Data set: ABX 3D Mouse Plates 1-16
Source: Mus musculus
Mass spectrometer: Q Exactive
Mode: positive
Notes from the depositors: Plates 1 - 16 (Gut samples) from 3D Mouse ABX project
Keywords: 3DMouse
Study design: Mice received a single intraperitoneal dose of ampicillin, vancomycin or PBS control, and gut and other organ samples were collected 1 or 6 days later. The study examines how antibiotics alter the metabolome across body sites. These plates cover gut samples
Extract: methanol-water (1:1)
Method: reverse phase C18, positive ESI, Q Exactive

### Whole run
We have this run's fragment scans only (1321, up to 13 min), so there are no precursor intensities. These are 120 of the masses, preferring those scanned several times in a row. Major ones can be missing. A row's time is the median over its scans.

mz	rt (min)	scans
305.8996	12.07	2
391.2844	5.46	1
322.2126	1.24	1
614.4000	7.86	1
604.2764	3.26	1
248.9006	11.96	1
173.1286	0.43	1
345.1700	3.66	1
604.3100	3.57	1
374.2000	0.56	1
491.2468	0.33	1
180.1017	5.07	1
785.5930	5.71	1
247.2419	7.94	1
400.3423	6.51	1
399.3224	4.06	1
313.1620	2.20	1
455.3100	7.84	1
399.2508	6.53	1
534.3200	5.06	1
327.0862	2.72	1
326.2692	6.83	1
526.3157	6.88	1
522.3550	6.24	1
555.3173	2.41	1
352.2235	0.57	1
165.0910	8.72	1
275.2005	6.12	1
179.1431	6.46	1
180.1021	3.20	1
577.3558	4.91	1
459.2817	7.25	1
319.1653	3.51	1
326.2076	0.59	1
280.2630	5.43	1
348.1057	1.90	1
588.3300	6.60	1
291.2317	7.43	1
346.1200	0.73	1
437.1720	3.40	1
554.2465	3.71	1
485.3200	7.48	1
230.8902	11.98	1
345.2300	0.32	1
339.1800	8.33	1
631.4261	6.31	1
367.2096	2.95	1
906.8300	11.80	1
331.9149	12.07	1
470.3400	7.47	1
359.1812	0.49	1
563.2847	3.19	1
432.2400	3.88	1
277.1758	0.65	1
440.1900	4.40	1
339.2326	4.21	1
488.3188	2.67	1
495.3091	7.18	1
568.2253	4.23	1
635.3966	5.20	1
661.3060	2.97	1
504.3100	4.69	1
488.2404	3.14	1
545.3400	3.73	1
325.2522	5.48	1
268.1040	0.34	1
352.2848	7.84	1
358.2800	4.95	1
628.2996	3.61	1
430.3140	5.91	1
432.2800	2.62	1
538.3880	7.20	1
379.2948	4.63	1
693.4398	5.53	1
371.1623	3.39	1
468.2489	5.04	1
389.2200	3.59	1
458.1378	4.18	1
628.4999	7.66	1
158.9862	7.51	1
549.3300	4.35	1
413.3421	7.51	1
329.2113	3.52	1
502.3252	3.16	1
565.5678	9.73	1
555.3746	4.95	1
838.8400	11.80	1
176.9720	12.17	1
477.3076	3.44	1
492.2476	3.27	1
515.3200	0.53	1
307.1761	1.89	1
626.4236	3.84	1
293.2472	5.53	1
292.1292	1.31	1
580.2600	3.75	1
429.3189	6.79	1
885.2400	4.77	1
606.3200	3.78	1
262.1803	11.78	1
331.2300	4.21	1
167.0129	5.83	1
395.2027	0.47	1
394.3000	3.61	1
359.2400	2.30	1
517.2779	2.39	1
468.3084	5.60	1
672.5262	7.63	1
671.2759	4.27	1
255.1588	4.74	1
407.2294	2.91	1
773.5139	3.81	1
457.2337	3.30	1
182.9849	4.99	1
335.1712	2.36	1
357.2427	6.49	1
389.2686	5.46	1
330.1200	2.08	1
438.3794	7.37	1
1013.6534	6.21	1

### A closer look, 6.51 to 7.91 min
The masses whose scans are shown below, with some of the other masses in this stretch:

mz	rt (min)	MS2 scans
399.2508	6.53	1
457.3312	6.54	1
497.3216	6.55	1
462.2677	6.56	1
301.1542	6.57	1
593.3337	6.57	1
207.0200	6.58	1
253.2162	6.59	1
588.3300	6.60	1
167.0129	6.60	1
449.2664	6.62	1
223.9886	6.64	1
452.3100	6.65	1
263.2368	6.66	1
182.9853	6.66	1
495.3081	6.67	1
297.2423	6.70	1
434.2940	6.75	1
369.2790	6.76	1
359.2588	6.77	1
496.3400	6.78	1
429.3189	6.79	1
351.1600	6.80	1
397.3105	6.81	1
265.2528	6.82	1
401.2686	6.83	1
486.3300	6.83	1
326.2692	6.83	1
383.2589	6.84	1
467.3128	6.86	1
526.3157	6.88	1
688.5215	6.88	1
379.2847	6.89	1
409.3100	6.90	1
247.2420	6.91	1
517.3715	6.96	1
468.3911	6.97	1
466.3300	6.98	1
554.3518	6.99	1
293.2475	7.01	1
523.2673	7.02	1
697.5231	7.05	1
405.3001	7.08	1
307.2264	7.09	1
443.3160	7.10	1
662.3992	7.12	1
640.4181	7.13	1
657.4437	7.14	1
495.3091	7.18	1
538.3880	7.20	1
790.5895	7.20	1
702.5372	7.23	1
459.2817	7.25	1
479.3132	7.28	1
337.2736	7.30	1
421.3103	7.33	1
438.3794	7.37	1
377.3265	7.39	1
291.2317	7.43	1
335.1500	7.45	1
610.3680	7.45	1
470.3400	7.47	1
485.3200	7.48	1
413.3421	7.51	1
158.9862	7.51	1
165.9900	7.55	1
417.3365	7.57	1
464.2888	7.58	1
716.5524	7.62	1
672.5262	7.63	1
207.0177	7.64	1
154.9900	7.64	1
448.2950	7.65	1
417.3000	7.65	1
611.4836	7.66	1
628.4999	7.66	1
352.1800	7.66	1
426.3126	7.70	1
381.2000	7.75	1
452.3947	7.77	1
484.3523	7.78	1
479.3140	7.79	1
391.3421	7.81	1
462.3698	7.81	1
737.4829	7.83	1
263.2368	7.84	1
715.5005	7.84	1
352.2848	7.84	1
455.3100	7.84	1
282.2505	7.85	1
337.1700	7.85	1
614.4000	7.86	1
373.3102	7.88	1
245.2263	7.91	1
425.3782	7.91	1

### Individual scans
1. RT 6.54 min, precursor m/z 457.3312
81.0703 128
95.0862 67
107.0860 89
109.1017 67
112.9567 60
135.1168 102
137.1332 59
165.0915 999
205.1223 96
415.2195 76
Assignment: Ion formula probably C29H45O4+. Estimated probability 0.82. Class: Prenol lipids.
Peak assignments:
- m/z 81.0703 C6H9+
- m/z 95.0862 C7H11+
- m/z 107.0860 C8H11+
- m/z 109.1017 C8H13+
- m/z 135.1168 C10H15+
- m/z 137.1332 C10H17+
- m/z 165.0915 C10H13O2+
- m/z 205.1223 C13H17O2+

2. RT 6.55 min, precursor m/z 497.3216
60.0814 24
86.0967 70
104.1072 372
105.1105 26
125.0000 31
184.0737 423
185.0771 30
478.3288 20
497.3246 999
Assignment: By mass alone: 104.1072 C5H14NO+, 86.0967 C5H12N+, 60.0814 C3H10N+. Often a marker: 104.1072 (choline); isomers are possible.

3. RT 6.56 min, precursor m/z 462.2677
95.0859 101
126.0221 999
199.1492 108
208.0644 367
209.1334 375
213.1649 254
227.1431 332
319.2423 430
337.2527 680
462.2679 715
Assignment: Ion formula probably C26H40NO4S+. Estimated probability 0.64.
Peak assignments:
- m/z 95.0859 C7H11+
- m/z 126.0221 C2H8NO3S+
- m/z 199.1492 C15H19+
- m/z 208.0644 C7H14NO4S+
- m/z 209.1334 C16H17+
- m/z 213.1649 C16H21+
- m/z 227.1431 C16H19O+
- m/z 319.2423 C24H31+
- m/z 337.2527 C24H33O+ (loss of C2H7NO3S)
- m/z 462.2679 C26H40NO4S+ (precursor)

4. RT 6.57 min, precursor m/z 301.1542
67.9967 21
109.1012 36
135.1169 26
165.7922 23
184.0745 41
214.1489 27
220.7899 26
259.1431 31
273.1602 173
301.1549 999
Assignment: Ion formula probably C17H21N2O3+. Estimated probability 0.50.
Peak assignments:
- m/z 109.1012 C8H13+ (loss of C9H8N2O3)
- m/z 135.1169 C10H15+ (loss of C7H6N2O3)
- m/z 273.1602 C16H21N2O2+ (loss of CO)
- m/z 301.1549 C17H21N2O3+ (precursor)
Chance of each structure for C17H20N2O3 [M+H]+:
- CCC(C)C1Oc2cc(-c3c(C)noc3C)ccc2NC1=O 0.10
- none of these 0.90

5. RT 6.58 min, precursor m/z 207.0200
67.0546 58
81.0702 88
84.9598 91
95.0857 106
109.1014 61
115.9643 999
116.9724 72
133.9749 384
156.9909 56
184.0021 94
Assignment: Reads as inorganic or metal-containing ion. This scan alone may not settle the call. Estimated probability 0.78.

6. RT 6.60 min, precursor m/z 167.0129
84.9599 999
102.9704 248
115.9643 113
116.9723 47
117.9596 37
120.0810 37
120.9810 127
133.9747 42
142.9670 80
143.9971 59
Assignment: Reads as inorganic or metal-containing ion. Estimated probability 0.80.

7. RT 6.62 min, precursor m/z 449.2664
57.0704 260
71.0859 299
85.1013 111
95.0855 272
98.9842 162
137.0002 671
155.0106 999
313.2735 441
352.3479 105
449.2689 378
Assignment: Likely formula C22H41O7P ([M+H]+, ion C22H42O7P+). Estimated probability 0.75. Class: Glycerophospholipids. This ion alone may not settle the call.
Peak assignments:
- m/z 57.0704 C4H9+
- m/z 71.0859 C5H11+
- m/z 85.1013 C6H13+
- m/z 95.0855 C7H11+
- m/z 98.9842 H4O4P+
- m/z 137.0002 C3H6O4P+
- m/z 155.0106 C3H8O5P+
- m/z 313.2735 C19H37O3+ (loss of C3H5O4P)
- m/z 449.2689 C22H42O7P+ (precursor)

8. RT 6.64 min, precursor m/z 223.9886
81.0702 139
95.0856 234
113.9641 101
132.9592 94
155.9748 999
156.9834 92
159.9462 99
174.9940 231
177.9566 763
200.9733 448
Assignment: Reads as inorganic or metal-containing ion. Estimated probability 0.80.

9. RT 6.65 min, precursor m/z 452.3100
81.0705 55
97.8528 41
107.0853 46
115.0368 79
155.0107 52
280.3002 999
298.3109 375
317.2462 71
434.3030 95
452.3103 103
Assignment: By mass alone: 81.0705 C6H9+. Candidate ion formulas, none certain: C24H42N3O5+, score 0.28.

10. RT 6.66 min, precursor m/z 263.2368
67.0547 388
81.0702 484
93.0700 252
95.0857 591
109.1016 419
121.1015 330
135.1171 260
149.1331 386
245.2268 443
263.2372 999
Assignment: The ion is C18H31O+. Estimated probability 1.00. Class: Fatty Acyls.
Peak assignments:
- m/z 67.0547 C5H7+ (loss of C13H24O)
- m/z 81.0702 C6H9+ (loss of C12H22O)
- m/z 93.0700 C7H9+ (loss of C11H22O)
- m/z 95.0857 C7H11+ (loss of C11H20O)
- m/z 109.1016 C8H13+ (loss of C10H18O)
- m/z 121.1015 C9H13+ (loss of C9H18O)
- m/z 135.1171 C10H15+ (loss of C8H16O)
- m/z 149.1331 C11H17+ (loss of C7H14O)
- m/z 245.2268 C18H29+ (loss of H2O)
- m/z 263.2372 C18H31O+ (precursor)

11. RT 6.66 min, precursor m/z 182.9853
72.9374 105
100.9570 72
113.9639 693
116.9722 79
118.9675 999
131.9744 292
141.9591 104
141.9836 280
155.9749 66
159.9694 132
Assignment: Reads as inorganic or metal-containing ion. Estimated probability 0.80.

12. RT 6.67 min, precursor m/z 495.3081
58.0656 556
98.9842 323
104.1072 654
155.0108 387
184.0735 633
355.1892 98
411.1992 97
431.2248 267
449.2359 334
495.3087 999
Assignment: By mass alone: 104.1072 C5H14NO+, 58.0656 C3H8N+. Often a marker: 104.1072 (choline); isomers are possible.

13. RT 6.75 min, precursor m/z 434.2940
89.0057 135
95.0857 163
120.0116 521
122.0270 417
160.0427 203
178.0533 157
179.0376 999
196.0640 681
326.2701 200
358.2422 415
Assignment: Tentatively CCCCCCCCCCCCCCCC(=O)NC(CSCC(O)CO)C(=O)O or a related isomer (C22H43NO5S, [M+H]+). Estimated probability 0.51. Class: Carboxylic acids and derivatives.
Peak assignments:
- m/z 89.0057 C3H5OS+
- m/z 95.0857 C7H11+
- m/z 120.0116 C3H6NO2S+
- m/z 122.0270 C3H8NO2S+
- m/z 160.0427 C6H10NO2S+
- m/z 178.0533 C6H12NO3S+
- m/z 179.0376 C6H11O4S+
- m/z 196.0640 C6H14NO4S+
- m/z 326.2701 C19H36NO3+ (loss of C3H8O2S)
- m/z 358.2422 C19H36NO3S+ (loss of C3H8O2)

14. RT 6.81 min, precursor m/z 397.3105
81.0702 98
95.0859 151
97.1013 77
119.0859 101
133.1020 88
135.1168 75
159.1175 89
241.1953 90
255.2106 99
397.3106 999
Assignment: Ion formula probably C27H41O2+. Estimated probability 0.84.
Peak assignments:
- m/z 81.0702 C6H9+
- m/z 95.0859 C7H11+
- m/z 97.1013 C7H13+
- m/z 119.0859 C9H11+
- m/z 133.1020 C10H13+
- m/z 135.1168 C10H15+
- m/z 159.1175 C12H15+
- m/z 241.1953 C18H25+ (loss of C9H16O2)
- m/z 255.2106 C19H27+ (loss of C8H14O2)
- m/z 397.3106 C27H41O2+ (precursor)

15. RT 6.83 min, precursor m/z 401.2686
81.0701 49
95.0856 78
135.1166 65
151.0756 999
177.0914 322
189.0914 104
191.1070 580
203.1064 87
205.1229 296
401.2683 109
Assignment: Tentatively 11'-carboxy-gamma-tocotrienol, CC(=CCCC1(C)CCc2cc(O)c(C)c(C)c2O1)CCC=C(C)CCC(=O)O or a related isomer (C25H36O4, [M+H]+). Estimated probability 0.52. Class: Prenol lipids.
Peak assignments:
- m/z 81.0701 C6H9+
- m/z 95.0856 C7H11+
- m/z 135.1166 C10H15+
- m/z 151.0756 C9H11O2+
- m/z 177.0914 C11H13O2+
- m/z 189.0914 C12H13O2+
- m/z 191.1070 C12H15O2+
- m/z 203.1064 C13H15O2+ (loss of C12H22O2)
- m/z 205.1229 C13H17O2+ (loss of C12H20O2)
- m/z 401.2683 C25H37O4+ (precursor)
Chance of each structure for C25H36O4 [M+H]+:
- 11'-carboxy-gamma-tocotrienol, CC(=CCCC1(C)CCc2cc(O)c(C)c(C)c2O1)CCC=C(C)CCC(=O)O 0.49
- none of these 0.51

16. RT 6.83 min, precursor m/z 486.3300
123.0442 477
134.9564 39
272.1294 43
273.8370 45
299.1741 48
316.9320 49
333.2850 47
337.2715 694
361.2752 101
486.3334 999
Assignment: By mass alone: 123.0442 C7H7O2+.

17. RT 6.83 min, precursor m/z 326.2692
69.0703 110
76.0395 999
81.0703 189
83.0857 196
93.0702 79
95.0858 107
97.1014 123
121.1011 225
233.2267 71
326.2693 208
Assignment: Likely the lipid FA 17:1 amide of glycine (C19H35NO3, [M+H]+). Estimated probability 0.74.
Peak assignments:
- m/z 69.0703 C5H9+
- m/z 76.0395 C2H6NO2+
- m/z 81.0703 C6H9+
- m/z 83.0857 C6H11+
- m/z 93.0702 C7H9+
- m/z 95.0858 C7H11+
- m/z 97.1014 C7H13+
- m/z 121.1011 C9H13+
- m/z 233.2267 C17H29+ (loss of C2H7NO3)
- m/z 326.2693 C19H36NO3+ (precursor)

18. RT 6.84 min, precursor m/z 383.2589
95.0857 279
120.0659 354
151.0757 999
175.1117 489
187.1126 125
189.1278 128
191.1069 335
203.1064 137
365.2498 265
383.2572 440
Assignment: Appears at about the same time as scan 15, and together they fit one molecule, C25H36O4, as [M+H]+ there and [M+H-H2O]+ here. So this ion is probably C25H35O3+.
Peak assignments:
- m/z 95.0857 C7H11+
- m/z 151.0757 C9H11O2+
- m/z 175.1117 C12H15O+
- m/z 187.1126 C13H15O+ (loss of C12H20O2)
- m/z 189.1278 C13H17O+ (loss of C12H18O2)
- m/z 191.1069 C12H15O2+ (loss of C13H20O)
- m/z 203.1064 C13H15O2+ (loss of C12H20O)
- m/z 383.2572 C25H35O3+ (precursor)

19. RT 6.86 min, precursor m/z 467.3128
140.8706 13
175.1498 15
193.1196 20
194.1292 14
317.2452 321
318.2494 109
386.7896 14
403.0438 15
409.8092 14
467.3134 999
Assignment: Ion formula probably C28H44NaO4+. This scan alone may not settle the call. Estimated probability 0.75.
Peak assignments:
- m/z 193.1196 C10H18NaO2+
- m/z 317.2452 C19H34NaO2+ (loss of C9H10O2)
- m/z 467.3134 C28H44NaO4+ (precursor)

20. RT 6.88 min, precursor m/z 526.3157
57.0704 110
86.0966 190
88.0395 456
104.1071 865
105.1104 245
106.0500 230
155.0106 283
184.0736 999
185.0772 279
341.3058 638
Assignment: Tentatively the lipid LPS 18:0 (C24H48NO9P, [M+H]+). Estimated probability 0.91.
Peak assignments:
- m/z 57.0704 C4H9+
- m/z 86.0966 C5H12N+
- m/z 88.0395 C3H6NO2+
- m/z 104.1071 C5H14NO+
- m/z 106.0500 C3H8NO3+
- m/z 155.0106 C3H8O5P+
- m/z 184.0736 C5H15NO4P+
- m/z 341.3058 C21H41O3+ (loss of C3H8NO6P)

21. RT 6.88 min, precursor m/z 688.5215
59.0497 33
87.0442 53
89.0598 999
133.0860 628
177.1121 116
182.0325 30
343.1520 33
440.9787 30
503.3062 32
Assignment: Likely formula C34H70O12 ([M+NH4]+, ion C34H74NO12+). Estimated probability 0.87. Class: Organooxygen compounds.
Peak assignments:
- m/z 87.0442 C4H7O2+
- m/z 89.0598 C4H9O2+
- m/z 133.0860 C6H13O3+
- m/z 177.1121 C8H17O4+
Chance of each structure for C34H70O12 [M+NH4]+:
- CCCCCCCCCCCCOCCOCCOCCOCCOCCOCCOCCOCCOCCOCCOCCO 0.36
- CCCCCCCCCCC(C)OCCOCCOCCOCCOCCOCCOCCOCCOCCOCCOCCO (in silico) 0.04
- none of these 0.60

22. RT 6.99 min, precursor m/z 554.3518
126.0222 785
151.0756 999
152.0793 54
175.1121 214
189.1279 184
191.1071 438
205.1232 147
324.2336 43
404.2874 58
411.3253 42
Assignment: Likely formula C30H51NO6S ([M+H]+, ion C30H52NO6S+). Estimated probability 0.98. Class: Prenol lipids.
Peak assignments:
- m/z 126.0222 C2H8NO3S+
- m/z 151.0756 C9H11O2+
- m/z 175.1121 C12H15O+
- m/z 189.1279 C13H17O+
- m/z 191.1071 C12H15O2+
- m/z 205.1232 C13H17O2+
- m/z 411.3253 C28H43O2+
Chance of each structure for C30H51NO6S [M+H]+:
- Cc1c(O)cc2c(c1C)OC(C)(CCCC(C)CCCC(C)CCCC(C)C(=O)NCCS(=O)(=O)O)CC2 (in silico) 0.21
- none of these 0.79

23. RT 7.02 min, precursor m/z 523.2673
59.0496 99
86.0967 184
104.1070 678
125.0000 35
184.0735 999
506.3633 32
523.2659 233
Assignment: By mass alone: 104.1070 C5H14NO+, 86.0967 C5H12N+, 59.0496 C3H7O+. Often a marker: 104.1070 (choline); isomers are possible.

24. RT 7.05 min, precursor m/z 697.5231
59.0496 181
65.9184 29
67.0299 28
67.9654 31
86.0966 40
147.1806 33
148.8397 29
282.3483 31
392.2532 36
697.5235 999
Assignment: By mass alone: 86.0966 C5H12N+, 67.0299 C3H3N2+, 59.0496 C3H7O+. Often a marker: 86.0966 (leucine or isoleucine immonium); isomers are possible.

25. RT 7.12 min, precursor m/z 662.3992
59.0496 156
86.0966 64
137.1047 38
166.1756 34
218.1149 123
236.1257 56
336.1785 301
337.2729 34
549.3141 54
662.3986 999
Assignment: [M+Na]+ of C33H57N3O9, probably Enniatin B, CC(C)C1OC(=O)C(C(C)C)N(C)C(=O)C(C(C)C)OC(=O)C(C(C)C)N(C)C(=O)C(C(C)C)OC(=O)C(C(C)C)N(C)C1=O. Estimated probability 0.82. Class: Peptidomimetics.
Peak assignments:
- m/z 59.0496 C3H7O+
- m/z 86.0966 C5H12N+
- m/z 137.1047 C6H14N2Na+
- m/z 218.1149 C11H17NNaO2+
- m/z 236.1257 C11H19NNaO3+
- m/z 549.3141 C27H46N2NaO8+ (loss of C6H11NO)
- m/z 662.3986 C33H57N3NaO9+ (precursor)
Chance of each structure for C33H57N3O9 [M+Na]+:
- Enniatin B, CC(C)C1OC(=O)C(C(C)C)N(C)C(=O)C(C(C)C)OC(=O)C(C(C)C)N(C)C(=O)C(C(C)C)OC(=O)C(C(C)C)N(C)C1=O 0.82
- none of these 0.18

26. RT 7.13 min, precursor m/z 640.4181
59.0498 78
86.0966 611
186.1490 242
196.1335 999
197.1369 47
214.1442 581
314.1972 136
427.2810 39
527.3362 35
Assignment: Appears at about the same time as scan 25, and together they fit one molecule, C33H57N3O9, as [M+Na]+ there and [M+H]+ here. Level 2: Enniatin B | C33H57N3O9 | [M+H]+ | CC(C)C1OC(=O)C(C(C)C)N(C)C(=O)C(C(C)C)OC(=O)C(C(C)C)N(C)C(=O)C(C(C)C)OC(=O)C(C(C)C)N(C)C1=O. Belongs to Organic acids and derivatives > Peptidomimetics.
Peak assignments:
- m/z 86.0966 C5H12N+
- m/z 186.1490 C10H20NO2+
- m/z 196.1335 C11H18NO2+
- m/z 214.1442 C11H20NO3+
- m/z 314.1972 C16H28NO5+
- m/z 427.2810 C22H39N2O6+

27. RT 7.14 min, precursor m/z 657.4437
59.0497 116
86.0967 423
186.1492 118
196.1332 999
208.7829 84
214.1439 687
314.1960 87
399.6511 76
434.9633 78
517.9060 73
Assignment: Comes out with scan 25, and together they fit one molecule, C33H57N3O9, as [M+Na]+ there and [M+NH4]+ here. [M+NH4]+ of Enniatin B (C33H57N3O9); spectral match. CC(C)C1OC(=O)C(C(C)C)N(C)C(=O)C(C(C)C)OC(=O)C(C(C)C)N(C)C(=O)C(C(C)C)OC(=O)C(C(C)C)N(C)C1=O.
Peak assignments:
- m/z 86.0967 C5H12N+
- m/z 186.1492 C10H20NO2+
- m/z 196.1332 C11H18NO2+
- m/z 214.1439 C11H20NO3+
- m/z 314.1960 C16H28NO5+

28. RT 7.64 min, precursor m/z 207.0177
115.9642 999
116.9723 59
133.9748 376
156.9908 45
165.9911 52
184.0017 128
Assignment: Reads as inorganic or metal-containing ion. This scan alone may not settle the call. Estimated probability 0.78.

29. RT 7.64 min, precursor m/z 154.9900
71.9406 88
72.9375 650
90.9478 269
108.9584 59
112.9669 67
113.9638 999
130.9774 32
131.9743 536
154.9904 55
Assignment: Reads as inorganic or metal-containing ion. Estimated probability 0.80.

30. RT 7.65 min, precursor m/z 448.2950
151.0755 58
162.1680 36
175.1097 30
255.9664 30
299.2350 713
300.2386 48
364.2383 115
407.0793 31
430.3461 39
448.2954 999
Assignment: Candidate ion formulas, none certain: C28H38N3O2+, score 0.16.

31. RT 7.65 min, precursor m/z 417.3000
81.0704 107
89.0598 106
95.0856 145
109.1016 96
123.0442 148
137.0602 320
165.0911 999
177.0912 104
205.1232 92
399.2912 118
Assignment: The ion is C26H41O4+. Estimated probability 1.00.
Peak assignments:
- m/z 81.0704 C6H9+
- m/z 95.0856 C7H11+
- m/z 109.1016 C8H13+
- m/z 123.0442 C7H7O2+
- m/z 137.0602 C8H9O2+
- m/z 165.0911 C10H13O2+
- m/z 177.0912 C11H13O2+
- m/z 205.1232 C13H17O2+
- m/z 399.2912 C26H39O3+ (loss of H2O)

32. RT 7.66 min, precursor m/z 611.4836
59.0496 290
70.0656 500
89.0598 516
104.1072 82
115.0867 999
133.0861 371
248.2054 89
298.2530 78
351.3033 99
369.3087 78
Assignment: Ion formula probably C31H67N2O9+. This ion alone may not settle the call. Estimated probability 0.65.
Peak assignments:
- m/z 59.0496 C3H7O+
- m/z 70.0656 C4H8N+
- m/z 104.1072 C5H14NO+
- m/z 115.0867 C5H11N2O+
- m/z 298.2530 C21H32N+

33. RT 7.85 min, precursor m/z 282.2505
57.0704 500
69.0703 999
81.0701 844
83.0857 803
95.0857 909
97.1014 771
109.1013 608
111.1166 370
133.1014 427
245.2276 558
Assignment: By mass alone: 81.0701 C6H9+, 69.0703 C5H9+, 57.0704 C4H9+.

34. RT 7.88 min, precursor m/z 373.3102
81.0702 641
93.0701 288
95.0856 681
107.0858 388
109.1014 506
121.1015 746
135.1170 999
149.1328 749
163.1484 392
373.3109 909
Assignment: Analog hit: Lithocholic acid | CC(CCC(=O)O)C1CCC2C3CCC4CC(O)CCC4(C)C3CCC12C | [M+H-H2O]+ | delta +14.0157 | +CH2. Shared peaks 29, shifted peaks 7. Ion formula C25H41O2+. Likely change: one more CH2 (methylated form or homolog). The formula is firmer than the structure.
Peak assignments:
- m/z 81.0702 C6H9+
- m/z 93.0701 C7H9+
- m/z 95.0856 C7H11+
- m/z 107.0858 C8H11+
- m/z 109.1014 C8H13+
- m/z 121.1015 C9H13+
- m/z 135.1170 C10H15+
- m/z 149.1328 C11H17+
- m/z 163.1484 C12H19+
- m/z 373.3109 C25H41O2+ (precursor)

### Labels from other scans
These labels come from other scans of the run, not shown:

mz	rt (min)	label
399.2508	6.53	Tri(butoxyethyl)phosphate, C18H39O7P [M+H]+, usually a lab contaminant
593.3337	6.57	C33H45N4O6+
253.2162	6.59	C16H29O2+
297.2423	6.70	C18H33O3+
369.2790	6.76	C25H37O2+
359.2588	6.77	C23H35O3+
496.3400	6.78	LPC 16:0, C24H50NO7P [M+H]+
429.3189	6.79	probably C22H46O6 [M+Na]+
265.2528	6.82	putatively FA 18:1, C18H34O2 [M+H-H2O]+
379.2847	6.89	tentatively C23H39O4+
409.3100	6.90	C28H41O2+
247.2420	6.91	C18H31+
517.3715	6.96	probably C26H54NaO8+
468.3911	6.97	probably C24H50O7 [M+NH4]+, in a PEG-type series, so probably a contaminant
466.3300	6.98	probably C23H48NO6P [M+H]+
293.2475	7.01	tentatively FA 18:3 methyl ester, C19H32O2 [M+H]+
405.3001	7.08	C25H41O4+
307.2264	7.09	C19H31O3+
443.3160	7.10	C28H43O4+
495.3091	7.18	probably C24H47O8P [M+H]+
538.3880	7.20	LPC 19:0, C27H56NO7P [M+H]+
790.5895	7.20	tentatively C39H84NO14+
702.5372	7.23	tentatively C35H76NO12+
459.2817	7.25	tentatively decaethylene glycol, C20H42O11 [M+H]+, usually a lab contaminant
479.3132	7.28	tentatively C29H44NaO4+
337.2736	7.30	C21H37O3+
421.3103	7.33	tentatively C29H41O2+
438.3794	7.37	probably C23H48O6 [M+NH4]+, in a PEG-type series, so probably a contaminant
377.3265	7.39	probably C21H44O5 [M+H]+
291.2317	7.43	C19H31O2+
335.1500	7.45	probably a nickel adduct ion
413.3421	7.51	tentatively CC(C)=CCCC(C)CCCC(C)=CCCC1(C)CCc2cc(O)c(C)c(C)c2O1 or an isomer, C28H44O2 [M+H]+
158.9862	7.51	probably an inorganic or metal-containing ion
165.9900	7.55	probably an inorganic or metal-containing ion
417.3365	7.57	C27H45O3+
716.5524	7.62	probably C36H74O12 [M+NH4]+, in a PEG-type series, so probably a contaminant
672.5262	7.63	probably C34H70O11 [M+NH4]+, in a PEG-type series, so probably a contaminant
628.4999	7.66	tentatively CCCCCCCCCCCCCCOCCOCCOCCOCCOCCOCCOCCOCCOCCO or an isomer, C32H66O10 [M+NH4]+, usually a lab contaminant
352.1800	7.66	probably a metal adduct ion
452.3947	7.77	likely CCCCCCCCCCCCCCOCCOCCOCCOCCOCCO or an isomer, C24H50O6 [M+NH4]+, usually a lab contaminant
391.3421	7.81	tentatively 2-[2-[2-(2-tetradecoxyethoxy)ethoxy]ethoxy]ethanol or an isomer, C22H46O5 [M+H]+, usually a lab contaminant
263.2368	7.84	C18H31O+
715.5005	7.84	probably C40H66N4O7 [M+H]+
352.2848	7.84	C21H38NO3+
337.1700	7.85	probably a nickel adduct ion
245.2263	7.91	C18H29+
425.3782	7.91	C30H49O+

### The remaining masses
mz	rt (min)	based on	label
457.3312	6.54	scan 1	tentatively C29H45O4+
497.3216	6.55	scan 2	unassigned
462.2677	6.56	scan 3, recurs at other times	tentatively C26H40NO4S+ (perhaps background, or a peak's tail)
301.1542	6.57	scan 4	tentatively C17H21N2O3+
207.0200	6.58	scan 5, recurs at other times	probably an inorganic or metal-containing ion (perhaps background, or a peak's tail)
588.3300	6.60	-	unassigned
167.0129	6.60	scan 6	probably an inorganic or metal-containing ion
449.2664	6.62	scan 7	probably C22H41O7P [M+H]+
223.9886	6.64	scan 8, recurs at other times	probably an inorganic or metal-containing ion (perhaps background, or a peak's tail)
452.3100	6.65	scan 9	unassigned
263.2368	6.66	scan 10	C18H31O+
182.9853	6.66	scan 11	probably an inorganic or metal-containing ion
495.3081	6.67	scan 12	unassigned
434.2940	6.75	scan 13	tentatively CCCCCCCCCCCCCCCC(=O)NC(CSCC(O)CO)C(=O)O or an isomer, C22H43NO5S [M+H]+
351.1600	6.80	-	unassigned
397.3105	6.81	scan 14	tentatively C27H41O2+
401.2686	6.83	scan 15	tentatively 11'-carboxy-gamma-tocotrienol or an isomer, C25H36O4 [M+H]+
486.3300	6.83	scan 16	unassigned
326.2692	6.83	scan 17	likely FA 17:1 amide of glycine, C19H35NO3 [M+H]+
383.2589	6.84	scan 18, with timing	probably [M+H-H2O]+ of the molecule that gives 401.2686 (tentatively 11'-carboxy-gamma-tocotrienol or an isomer)
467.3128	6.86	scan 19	tentatively C28H44NaO4+
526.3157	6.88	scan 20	tentatively LPS 18:0, C24H48NO9P [M+H]+
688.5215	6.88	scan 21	probably C34H70O12 [M+NH4]+, in a PEG-type series, so probably a contaminant
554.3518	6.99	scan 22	probably C30H51NO6S [M+H]+
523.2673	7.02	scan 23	unassigned
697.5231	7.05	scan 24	unassigned
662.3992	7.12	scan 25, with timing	probably [M+Na]+ of the molecule that gives 640.4181 (putatively Enniatin B)
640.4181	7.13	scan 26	putatively Enniatin B, C33H57N3O9 [M+H]+
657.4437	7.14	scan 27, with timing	probably [M+NH4]+ of the molecule that gives 640.4181 (putatively Enniatin B)
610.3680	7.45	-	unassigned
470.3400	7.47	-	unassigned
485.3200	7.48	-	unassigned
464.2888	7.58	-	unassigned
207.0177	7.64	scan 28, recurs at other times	probably an inorganic or metal-containing ion (perhaps background, or a peak's tail)
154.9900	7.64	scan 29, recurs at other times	probably an inorganic or metal-containing ion (perhaps background, or a peak's tail)
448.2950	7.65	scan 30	unassigned
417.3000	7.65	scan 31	C26H41O4+
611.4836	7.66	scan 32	tentatively C31H67N2O9+
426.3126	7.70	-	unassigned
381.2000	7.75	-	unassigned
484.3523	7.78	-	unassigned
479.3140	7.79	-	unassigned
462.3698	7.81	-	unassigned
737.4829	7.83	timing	probably [M+Na]+ of the molecule that gives 715.5005 (C40H66N4O7)
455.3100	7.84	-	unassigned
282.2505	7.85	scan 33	unassigned
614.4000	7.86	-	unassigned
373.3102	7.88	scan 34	C25H41O2+

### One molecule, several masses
- At 6.83 min, 2 masses probably come from one molecule, tentatively 11'-carboxy-gamma-tocotrienol or an isomer (C25H36O4): 401.2686 [M+H]+ and 383.2589 [M+H-H2O]+.
- At 7.13 min, 3 masses probably come from one molecule, putatively Enniatin B (C33H57N3O9): 640.4181 [M+H]+, 662.3992 [M+Na]+ and 657.4437 [M+NH4]+.
- At 7.84 min, 2 masses probably come from one molecule, C40H66N4O7: 715.5005 [M+H]+ and 737.4829 [M+Na]+.